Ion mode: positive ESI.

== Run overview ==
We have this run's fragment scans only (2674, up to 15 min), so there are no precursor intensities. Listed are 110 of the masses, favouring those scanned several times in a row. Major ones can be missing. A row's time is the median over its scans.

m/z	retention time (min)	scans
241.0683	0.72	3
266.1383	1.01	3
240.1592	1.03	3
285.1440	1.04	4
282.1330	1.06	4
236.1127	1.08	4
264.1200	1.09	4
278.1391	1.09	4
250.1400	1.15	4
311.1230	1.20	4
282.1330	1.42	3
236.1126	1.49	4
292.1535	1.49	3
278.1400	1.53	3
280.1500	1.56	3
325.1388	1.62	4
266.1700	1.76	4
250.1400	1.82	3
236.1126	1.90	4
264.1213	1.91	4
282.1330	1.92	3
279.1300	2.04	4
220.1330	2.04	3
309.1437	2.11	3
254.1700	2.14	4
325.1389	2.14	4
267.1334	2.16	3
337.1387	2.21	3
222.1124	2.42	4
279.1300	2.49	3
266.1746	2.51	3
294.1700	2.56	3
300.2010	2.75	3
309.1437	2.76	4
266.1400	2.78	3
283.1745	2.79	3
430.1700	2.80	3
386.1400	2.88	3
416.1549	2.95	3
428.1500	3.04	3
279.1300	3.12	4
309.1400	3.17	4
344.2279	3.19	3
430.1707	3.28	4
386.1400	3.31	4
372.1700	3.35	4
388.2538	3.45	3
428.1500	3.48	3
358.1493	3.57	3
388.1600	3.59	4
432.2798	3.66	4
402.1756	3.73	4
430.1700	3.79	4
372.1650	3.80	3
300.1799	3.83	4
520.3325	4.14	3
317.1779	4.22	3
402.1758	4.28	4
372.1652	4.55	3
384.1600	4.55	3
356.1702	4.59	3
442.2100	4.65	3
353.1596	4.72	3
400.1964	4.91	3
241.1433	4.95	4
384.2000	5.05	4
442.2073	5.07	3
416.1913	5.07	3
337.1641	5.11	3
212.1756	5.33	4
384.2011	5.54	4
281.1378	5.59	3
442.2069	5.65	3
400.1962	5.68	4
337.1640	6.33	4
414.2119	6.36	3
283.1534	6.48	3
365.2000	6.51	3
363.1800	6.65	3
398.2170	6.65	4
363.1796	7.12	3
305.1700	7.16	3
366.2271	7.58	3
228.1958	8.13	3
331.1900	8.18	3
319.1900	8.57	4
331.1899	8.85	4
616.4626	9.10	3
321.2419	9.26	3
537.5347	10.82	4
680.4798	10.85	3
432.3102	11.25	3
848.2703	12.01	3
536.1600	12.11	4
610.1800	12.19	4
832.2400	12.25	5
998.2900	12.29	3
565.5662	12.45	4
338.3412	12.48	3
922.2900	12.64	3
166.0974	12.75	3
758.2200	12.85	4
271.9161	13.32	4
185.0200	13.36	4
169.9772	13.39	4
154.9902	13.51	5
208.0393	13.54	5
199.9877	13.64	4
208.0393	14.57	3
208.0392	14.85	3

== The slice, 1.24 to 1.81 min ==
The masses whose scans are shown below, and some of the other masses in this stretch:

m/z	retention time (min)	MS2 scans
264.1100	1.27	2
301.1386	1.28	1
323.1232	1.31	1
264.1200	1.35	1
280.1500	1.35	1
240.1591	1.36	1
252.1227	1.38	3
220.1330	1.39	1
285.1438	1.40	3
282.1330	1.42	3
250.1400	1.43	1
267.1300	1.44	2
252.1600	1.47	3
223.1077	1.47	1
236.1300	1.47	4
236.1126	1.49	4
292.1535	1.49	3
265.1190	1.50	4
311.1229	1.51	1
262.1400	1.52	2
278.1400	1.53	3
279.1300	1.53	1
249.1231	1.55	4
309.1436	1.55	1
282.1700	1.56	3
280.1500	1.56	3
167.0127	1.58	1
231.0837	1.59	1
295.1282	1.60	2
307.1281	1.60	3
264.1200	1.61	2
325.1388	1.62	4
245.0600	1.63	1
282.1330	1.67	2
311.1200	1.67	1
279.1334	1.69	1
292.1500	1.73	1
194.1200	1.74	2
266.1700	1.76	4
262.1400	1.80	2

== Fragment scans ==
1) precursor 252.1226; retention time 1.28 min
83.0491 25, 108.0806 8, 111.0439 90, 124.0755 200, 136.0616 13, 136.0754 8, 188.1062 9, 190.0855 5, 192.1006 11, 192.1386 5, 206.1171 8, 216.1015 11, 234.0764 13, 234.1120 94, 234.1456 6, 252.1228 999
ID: Peaks explained: 234.1120 C13H16NO3+, 216.1015 C13H14NO2+, 192.1006 C11H14NO2+, 124.0755 C7H10NO+, 111.0439 C6H7O2+, 83.0491 C5H7O+. Composition C13H18NO4+; not identified further.

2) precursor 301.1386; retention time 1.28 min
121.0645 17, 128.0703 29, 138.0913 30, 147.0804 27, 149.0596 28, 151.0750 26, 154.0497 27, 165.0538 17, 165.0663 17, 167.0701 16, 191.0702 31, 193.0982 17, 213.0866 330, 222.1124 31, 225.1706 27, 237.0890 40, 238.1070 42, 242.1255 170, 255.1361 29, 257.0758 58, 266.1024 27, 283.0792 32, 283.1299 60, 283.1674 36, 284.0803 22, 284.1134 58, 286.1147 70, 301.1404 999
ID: Ion formula probably C13H21N2O6+. This scan alone may not settle the call.

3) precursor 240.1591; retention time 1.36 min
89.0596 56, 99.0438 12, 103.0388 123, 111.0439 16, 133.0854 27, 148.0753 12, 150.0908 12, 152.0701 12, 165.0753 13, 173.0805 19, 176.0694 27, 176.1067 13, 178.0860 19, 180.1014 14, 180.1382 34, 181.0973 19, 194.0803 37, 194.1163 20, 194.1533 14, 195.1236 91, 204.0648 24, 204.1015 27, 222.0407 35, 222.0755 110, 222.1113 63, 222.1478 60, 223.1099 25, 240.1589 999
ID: Neutral losses: H2O to 222.1478, CH2O2 to 194.1533, C2H6O to 194.1163, C2H4O2 to 180.1382. Composition C13H22NO3+; not identified further. This scan alone may not settle the call.

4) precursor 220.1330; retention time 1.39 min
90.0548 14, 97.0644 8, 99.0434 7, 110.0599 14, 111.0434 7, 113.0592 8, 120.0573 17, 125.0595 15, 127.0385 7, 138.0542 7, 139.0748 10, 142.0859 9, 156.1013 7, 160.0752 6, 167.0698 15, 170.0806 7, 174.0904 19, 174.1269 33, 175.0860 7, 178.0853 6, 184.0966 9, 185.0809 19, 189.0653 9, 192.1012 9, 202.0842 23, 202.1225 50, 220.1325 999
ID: Neutral losses: H2O to 202.1225, CH2O2 to 174.1269, C2H6O to 174.0904, C6H6 to 142.0859. Fragments: 202.1225 C13H16NO+, 174.1269 C12H16N+, 174.0904 C11H12NO+. C13H18NO2+; most likely C13H17NO2 as [M+H]+. No structure assigned.

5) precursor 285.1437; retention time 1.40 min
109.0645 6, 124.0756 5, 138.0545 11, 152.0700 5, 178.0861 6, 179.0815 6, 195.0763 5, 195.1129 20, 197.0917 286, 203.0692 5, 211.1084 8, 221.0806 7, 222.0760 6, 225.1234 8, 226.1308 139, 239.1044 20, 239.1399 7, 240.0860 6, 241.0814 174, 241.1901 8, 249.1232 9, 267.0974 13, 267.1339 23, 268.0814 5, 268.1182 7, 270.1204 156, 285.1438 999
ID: Fragments: 267.1339 C13H19N2O4+, 241.0814 C10H13N2O5+, 197.0917 C9H13N2O3+. Level 2: Palythene | C13H20N2O5 | [M+H]+ | N(C=CC)C1=C(OC)C(=NCC(=O)O)CC(O)(CO)C1 Ambiguous: CCC=NC1=C(OC)C(=NCC(=O)O)CC(O)(CO)C1 fits too.

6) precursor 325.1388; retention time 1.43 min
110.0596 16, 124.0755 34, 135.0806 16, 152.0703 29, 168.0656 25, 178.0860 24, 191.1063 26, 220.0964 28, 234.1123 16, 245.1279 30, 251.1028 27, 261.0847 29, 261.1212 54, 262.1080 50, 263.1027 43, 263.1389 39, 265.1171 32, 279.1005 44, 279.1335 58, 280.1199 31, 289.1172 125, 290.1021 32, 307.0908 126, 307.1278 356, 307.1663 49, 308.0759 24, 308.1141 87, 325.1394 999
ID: Fragment formulas: 307.1278 C15H19N2O5+, 289.1172 C15H17N2O4+. Composition C15H21N2O6+; not identified further.

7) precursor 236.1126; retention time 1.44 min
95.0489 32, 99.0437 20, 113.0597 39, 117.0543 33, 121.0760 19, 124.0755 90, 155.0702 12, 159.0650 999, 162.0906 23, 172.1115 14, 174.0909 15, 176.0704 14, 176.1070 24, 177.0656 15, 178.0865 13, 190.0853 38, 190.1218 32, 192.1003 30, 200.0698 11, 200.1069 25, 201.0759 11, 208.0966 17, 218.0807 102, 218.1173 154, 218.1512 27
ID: [M+NH4]+ of C9H14O6, probably triacetin, CC(=O)OCC(COC(C)=O)OC(C)=O.
Possible structures for C9H14O6 [M+NH4]+ (probability):
  triacetin, CC(=O)OCC(COC(C)=O)OC(C)=O 0.80
  1,1-diacetyloxypropan-2-yl acetate, CC(=O)OC(C)C(OC(C)=O)OC(C)=O 0.04
  something else 0.16

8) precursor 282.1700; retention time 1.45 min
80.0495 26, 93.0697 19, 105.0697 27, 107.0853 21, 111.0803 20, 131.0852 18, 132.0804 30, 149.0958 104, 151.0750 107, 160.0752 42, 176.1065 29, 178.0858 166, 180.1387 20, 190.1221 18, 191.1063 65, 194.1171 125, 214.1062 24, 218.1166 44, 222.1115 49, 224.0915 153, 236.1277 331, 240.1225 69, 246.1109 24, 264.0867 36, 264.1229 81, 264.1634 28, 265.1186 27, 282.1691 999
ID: Fragments: 236.1277 C13H18NO3+, 224.0915 C11H14NO4+, 194.1171 C11H16NO2+, 178.0858 C10H12NO2+, 151.0750 C9H11O2+, 149.0958 C10H13O+. Composition C15H24NO4+; not identified further.

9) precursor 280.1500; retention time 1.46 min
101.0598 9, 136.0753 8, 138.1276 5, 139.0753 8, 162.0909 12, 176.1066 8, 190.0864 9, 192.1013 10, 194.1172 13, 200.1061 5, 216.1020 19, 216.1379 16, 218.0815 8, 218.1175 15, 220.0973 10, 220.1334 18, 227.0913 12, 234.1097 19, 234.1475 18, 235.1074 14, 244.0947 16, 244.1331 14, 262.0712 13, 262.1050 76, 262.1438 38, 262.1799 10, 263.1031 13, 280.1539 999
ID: By mass alone: 139.0753 C8H11O2+, 138.1276 C9H16N+, 101.0598 C5H9O2+.

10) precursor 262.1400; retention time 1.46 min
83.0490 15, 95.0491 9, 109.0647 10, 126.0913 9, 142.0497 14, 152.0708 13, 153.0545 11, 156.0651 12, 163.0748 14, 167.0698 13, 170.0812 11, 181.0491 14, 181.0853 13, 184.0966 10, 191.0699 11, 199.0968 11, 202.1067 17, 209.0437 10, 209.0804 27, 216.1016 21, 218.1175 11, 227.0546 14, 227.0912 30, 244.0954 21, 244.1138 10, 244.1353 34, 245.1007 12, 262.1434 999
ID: By mass alone: 156.0651 C7H10NO3+, 153.0545 C8H9O3+, 152.0708 C8H10NO2+, 142.0497 C6H8NO3+, 83.0490 C5H7O+.

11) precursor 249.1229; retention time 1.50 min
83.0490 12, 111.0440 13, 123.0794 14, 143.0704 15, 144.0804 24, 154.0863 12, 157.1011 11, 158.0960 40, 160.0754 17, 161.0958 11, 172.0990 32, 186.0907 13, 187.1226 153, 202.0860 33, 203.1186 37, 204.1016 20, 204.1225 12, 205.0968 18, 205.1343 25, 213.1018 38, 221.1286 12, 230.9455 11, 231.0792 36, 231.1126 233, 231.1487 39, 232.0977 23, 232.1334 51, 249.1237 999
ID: Peaks explained: 231.1126 C13H15N2O2+, 187.1226 C12H15N2+, 158.0960 C11H12N+. Composition C13H17N2O3+; not identified further.

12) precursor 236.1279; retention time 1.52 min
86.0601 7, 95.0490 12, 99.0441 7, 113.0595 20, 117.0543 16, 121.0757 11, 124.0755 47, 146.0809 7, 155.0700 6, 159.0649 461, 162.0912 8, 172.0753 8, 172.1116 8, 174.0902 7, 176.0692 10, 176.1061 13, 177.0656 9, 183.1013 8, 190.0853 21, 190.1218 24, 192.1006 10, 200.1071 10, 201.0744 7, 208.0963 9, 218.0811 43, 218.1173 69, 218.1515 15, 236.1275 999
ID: Neutral losses: H2O to 218.1173. Peaks explained: 218.1173 C13H16NO2+, 190.1218 C12H16NO+, 124.0755 C7H10NO+. Ion formula probably C13H18NO3+.

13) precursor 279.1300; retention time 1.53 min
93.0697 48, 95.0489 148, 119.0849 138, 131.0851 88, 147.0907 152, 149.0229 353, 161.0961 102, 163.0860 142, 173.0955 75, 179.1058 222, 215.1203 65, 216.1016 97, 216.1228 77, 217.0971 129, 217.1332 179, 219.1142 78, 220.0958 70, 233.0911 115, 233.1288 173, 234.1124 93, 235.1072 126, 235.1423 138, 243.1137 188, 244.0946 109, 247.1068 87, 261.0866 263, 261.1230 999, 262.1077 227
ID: By mass alone: 119.0849 C9H11+, 95.0489 C6H7O+.

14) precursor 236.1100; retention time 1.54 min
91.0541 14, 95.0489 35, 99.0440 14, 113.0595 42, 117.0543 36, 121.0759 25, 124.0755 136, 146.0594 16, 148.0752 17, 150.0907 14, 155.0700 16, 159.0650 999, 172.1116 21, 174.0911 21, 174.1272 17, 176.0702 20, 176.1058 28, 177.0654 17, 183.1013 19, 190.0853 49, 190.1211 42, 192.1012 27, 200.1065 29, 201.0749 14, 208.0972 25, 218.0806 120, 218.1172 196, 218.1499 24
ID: By mass alone: 124.0755 C7H10NO+.

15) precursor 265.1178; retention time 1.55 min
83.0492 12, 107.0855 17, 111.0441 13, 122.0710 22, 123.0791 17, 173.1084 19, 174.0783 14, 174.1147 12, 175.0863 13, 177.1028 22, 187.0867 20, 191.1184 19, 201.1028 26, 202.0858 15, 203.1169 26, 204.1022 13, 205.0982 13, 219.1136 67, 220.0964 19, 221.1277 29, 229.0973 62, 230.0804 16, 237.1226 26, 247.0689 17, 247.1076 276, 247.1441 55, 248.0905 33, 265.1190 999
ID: Assigned product ions: 248.0905 C13H14NO4+, 247.1076 C13H15N2O3+, 229.0973 C13H13N2O2+. Composition C13H17N2O4+; not identified further.

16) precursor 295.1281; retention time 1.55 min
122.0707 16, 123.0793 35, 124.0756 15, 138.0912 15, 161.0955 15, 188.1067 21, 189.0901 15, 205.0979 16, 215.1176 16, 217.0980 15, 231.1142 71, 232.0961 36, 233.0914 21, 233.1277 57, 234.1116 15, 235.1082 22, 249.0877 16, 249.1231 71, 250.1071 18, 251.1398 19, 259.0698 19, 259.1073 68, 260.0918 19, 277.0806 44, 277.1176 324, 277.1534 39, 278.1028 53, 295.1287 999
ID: Assigned ions: 277.1176 C14H17N2O4+, 249.1231 C13H17N2O3+. Composition C14H19N2O5+; not identified further.

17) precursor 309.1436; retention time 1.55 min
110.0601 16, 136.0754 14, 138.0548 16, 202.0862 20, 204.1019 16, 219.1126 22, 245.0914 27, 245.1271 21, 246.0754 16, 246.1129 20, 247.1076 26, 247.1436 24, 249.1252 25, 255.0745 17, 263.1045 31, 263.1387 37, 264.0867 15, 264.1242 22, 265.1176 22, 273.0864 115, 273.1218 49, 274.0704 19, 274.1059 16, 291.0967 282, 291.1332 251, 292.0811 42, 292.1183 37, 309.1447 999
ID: Neutral losses: H2O to 291.1332, 2 H2O to 273.1218, CH2O2 to 263.1387. Peaks explained: 291.1332 C15H19N2O4+, 273.1218 C15H17N2O3+. Composition C15H21N2O5+; not identified further.

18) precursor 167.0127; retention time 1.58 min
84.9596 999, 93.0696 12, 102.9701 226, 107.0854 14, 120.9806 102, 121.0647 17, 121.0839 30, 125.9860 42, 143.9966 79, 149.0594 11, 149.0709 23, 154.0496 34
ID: Reads as inorganic or metal-containing ion.

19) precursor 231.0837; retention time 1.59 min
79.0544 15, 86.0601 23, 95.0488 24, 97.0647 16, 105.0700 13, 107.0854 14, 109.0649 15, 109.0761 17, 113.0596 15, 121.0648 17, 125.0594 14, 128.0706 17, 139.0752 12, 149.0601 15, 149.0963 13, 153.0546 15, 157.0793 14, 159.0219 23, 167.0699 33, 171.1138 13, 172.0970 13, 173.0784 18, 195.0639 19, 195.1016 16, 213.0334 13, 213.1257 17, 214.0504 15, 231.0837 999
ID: Composition C8H16NaO6+; not identified further. Another ion of the same compound would help confirm this.

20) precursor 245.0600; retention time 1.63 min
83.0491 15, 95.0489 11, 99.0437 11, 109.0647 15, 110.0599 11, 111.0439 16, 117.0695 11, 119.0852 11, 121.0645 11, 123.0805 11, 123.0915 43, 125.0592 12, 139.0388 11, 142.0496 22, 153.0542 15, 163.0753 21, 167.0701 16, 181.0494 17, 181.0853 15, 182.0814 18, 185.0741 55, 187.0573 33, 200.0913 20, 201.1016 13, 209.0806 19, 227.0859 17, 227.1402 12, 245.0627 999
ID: By mass alone: 153.0542 C8H9O3+, 142.0496 C6H8NO3+, 123.0915 C7H11N2+, 111.0439 C6H7O2+, 109.0647 C7H9O+.

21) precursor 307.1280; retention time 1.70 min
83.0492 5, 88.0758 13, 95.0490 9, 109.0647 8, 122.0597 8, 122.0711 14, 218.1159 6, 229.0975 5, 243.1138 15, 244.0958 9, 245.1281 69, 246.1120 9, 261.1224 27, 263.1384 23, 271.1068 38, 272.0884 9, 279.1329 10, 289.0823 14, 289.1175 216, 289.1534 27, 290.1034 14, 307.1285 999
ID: Fragments: 289.1175 C15H17N2O4+, 271.1068 C15H15N2O3+, 245.1281 C14H17N2O2+. Composition C15H19N2O5+; not identified further.

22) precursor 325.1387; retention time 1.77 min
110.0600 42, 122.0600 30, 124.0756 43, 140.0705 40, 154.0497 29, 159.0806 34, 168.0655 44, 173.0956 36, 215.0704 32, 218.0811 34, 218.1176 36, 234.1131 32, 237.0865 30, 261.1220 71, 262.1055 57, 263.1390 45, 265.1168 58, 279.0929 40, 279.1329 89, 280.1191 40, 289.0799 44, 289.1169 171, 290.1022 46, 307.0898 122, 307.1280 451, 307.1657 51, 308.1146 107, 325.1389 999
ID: Fragments: 307.1280 C15H19N2O5+, 289.1169 C15H17N2O4+, 279.1329 C14H19N2O4+. Composition C15H21N2O6+; not identified further.

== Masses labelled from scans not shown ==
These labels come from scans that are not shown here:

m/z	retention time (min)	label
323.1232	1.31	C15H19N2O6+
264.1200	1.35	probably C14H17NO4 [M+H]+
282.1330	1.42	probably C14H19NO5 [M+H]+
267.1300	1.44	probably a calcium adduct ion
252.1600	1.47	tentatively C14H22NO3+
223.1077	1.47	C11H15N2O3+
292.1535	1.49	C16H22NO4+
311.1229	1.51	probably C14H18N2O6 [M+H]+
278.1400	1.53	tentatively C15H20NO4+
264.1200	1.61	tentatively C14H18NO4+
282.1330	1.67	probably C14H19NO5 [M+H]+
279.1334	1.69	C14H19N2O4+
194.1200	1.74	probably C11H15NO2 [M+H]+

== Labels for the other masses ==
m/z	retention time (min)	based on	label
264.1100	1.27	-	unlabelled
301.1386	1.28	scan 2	tentatively C13H21N2O6+
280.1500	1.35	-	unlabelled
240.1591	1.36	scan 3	probably C13H22NO3+
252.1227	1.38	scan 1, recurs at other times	C13H18NO4+ (perhaps background, or a peak's tail)
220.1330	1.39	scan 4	probably C13H17NO2 [M+H]+
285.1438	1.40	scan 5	putatively Palythene or an isomer, C13H20N2O5 [M+H]+
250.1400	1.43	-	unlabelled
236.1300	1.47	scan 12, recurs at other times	tentatively C13H18NO3+ (perhaps background, or a peak's tail)
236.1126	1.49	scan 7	likely triacetin, C9H14O6 [M+NH4]+
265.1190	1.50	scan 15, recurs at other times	C13H17N2O4+ (perhaps background, or a peak's tail)
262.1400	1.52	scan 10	unlabelled
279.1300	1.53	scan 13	unlabelled
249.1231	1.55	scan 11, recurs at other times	C13H17N2O3+ (perhaps background, or a peak's tail)
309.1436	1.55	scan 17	probably C15H21N2O5+
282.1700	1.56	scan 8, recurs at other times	C15H24NO4+ (perhaps background, or a peak's tail)
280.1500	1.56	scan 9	unlabelled
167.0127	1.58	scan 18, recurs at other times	probably an inorganic or metal-containing ion (perhaps background, or a peak's tail)
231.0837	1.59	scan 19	probably C8H16NaO6+
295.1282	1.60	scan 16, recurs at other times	C14H19N2O5+ (perhaps background, or a peak's tail)
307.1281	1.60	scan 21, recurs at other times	C15H19N2O5+ (perhaps background, or a peak's tail)
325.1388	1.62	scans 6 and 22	C15H21N2O6+
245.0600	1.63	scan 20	unlabelled
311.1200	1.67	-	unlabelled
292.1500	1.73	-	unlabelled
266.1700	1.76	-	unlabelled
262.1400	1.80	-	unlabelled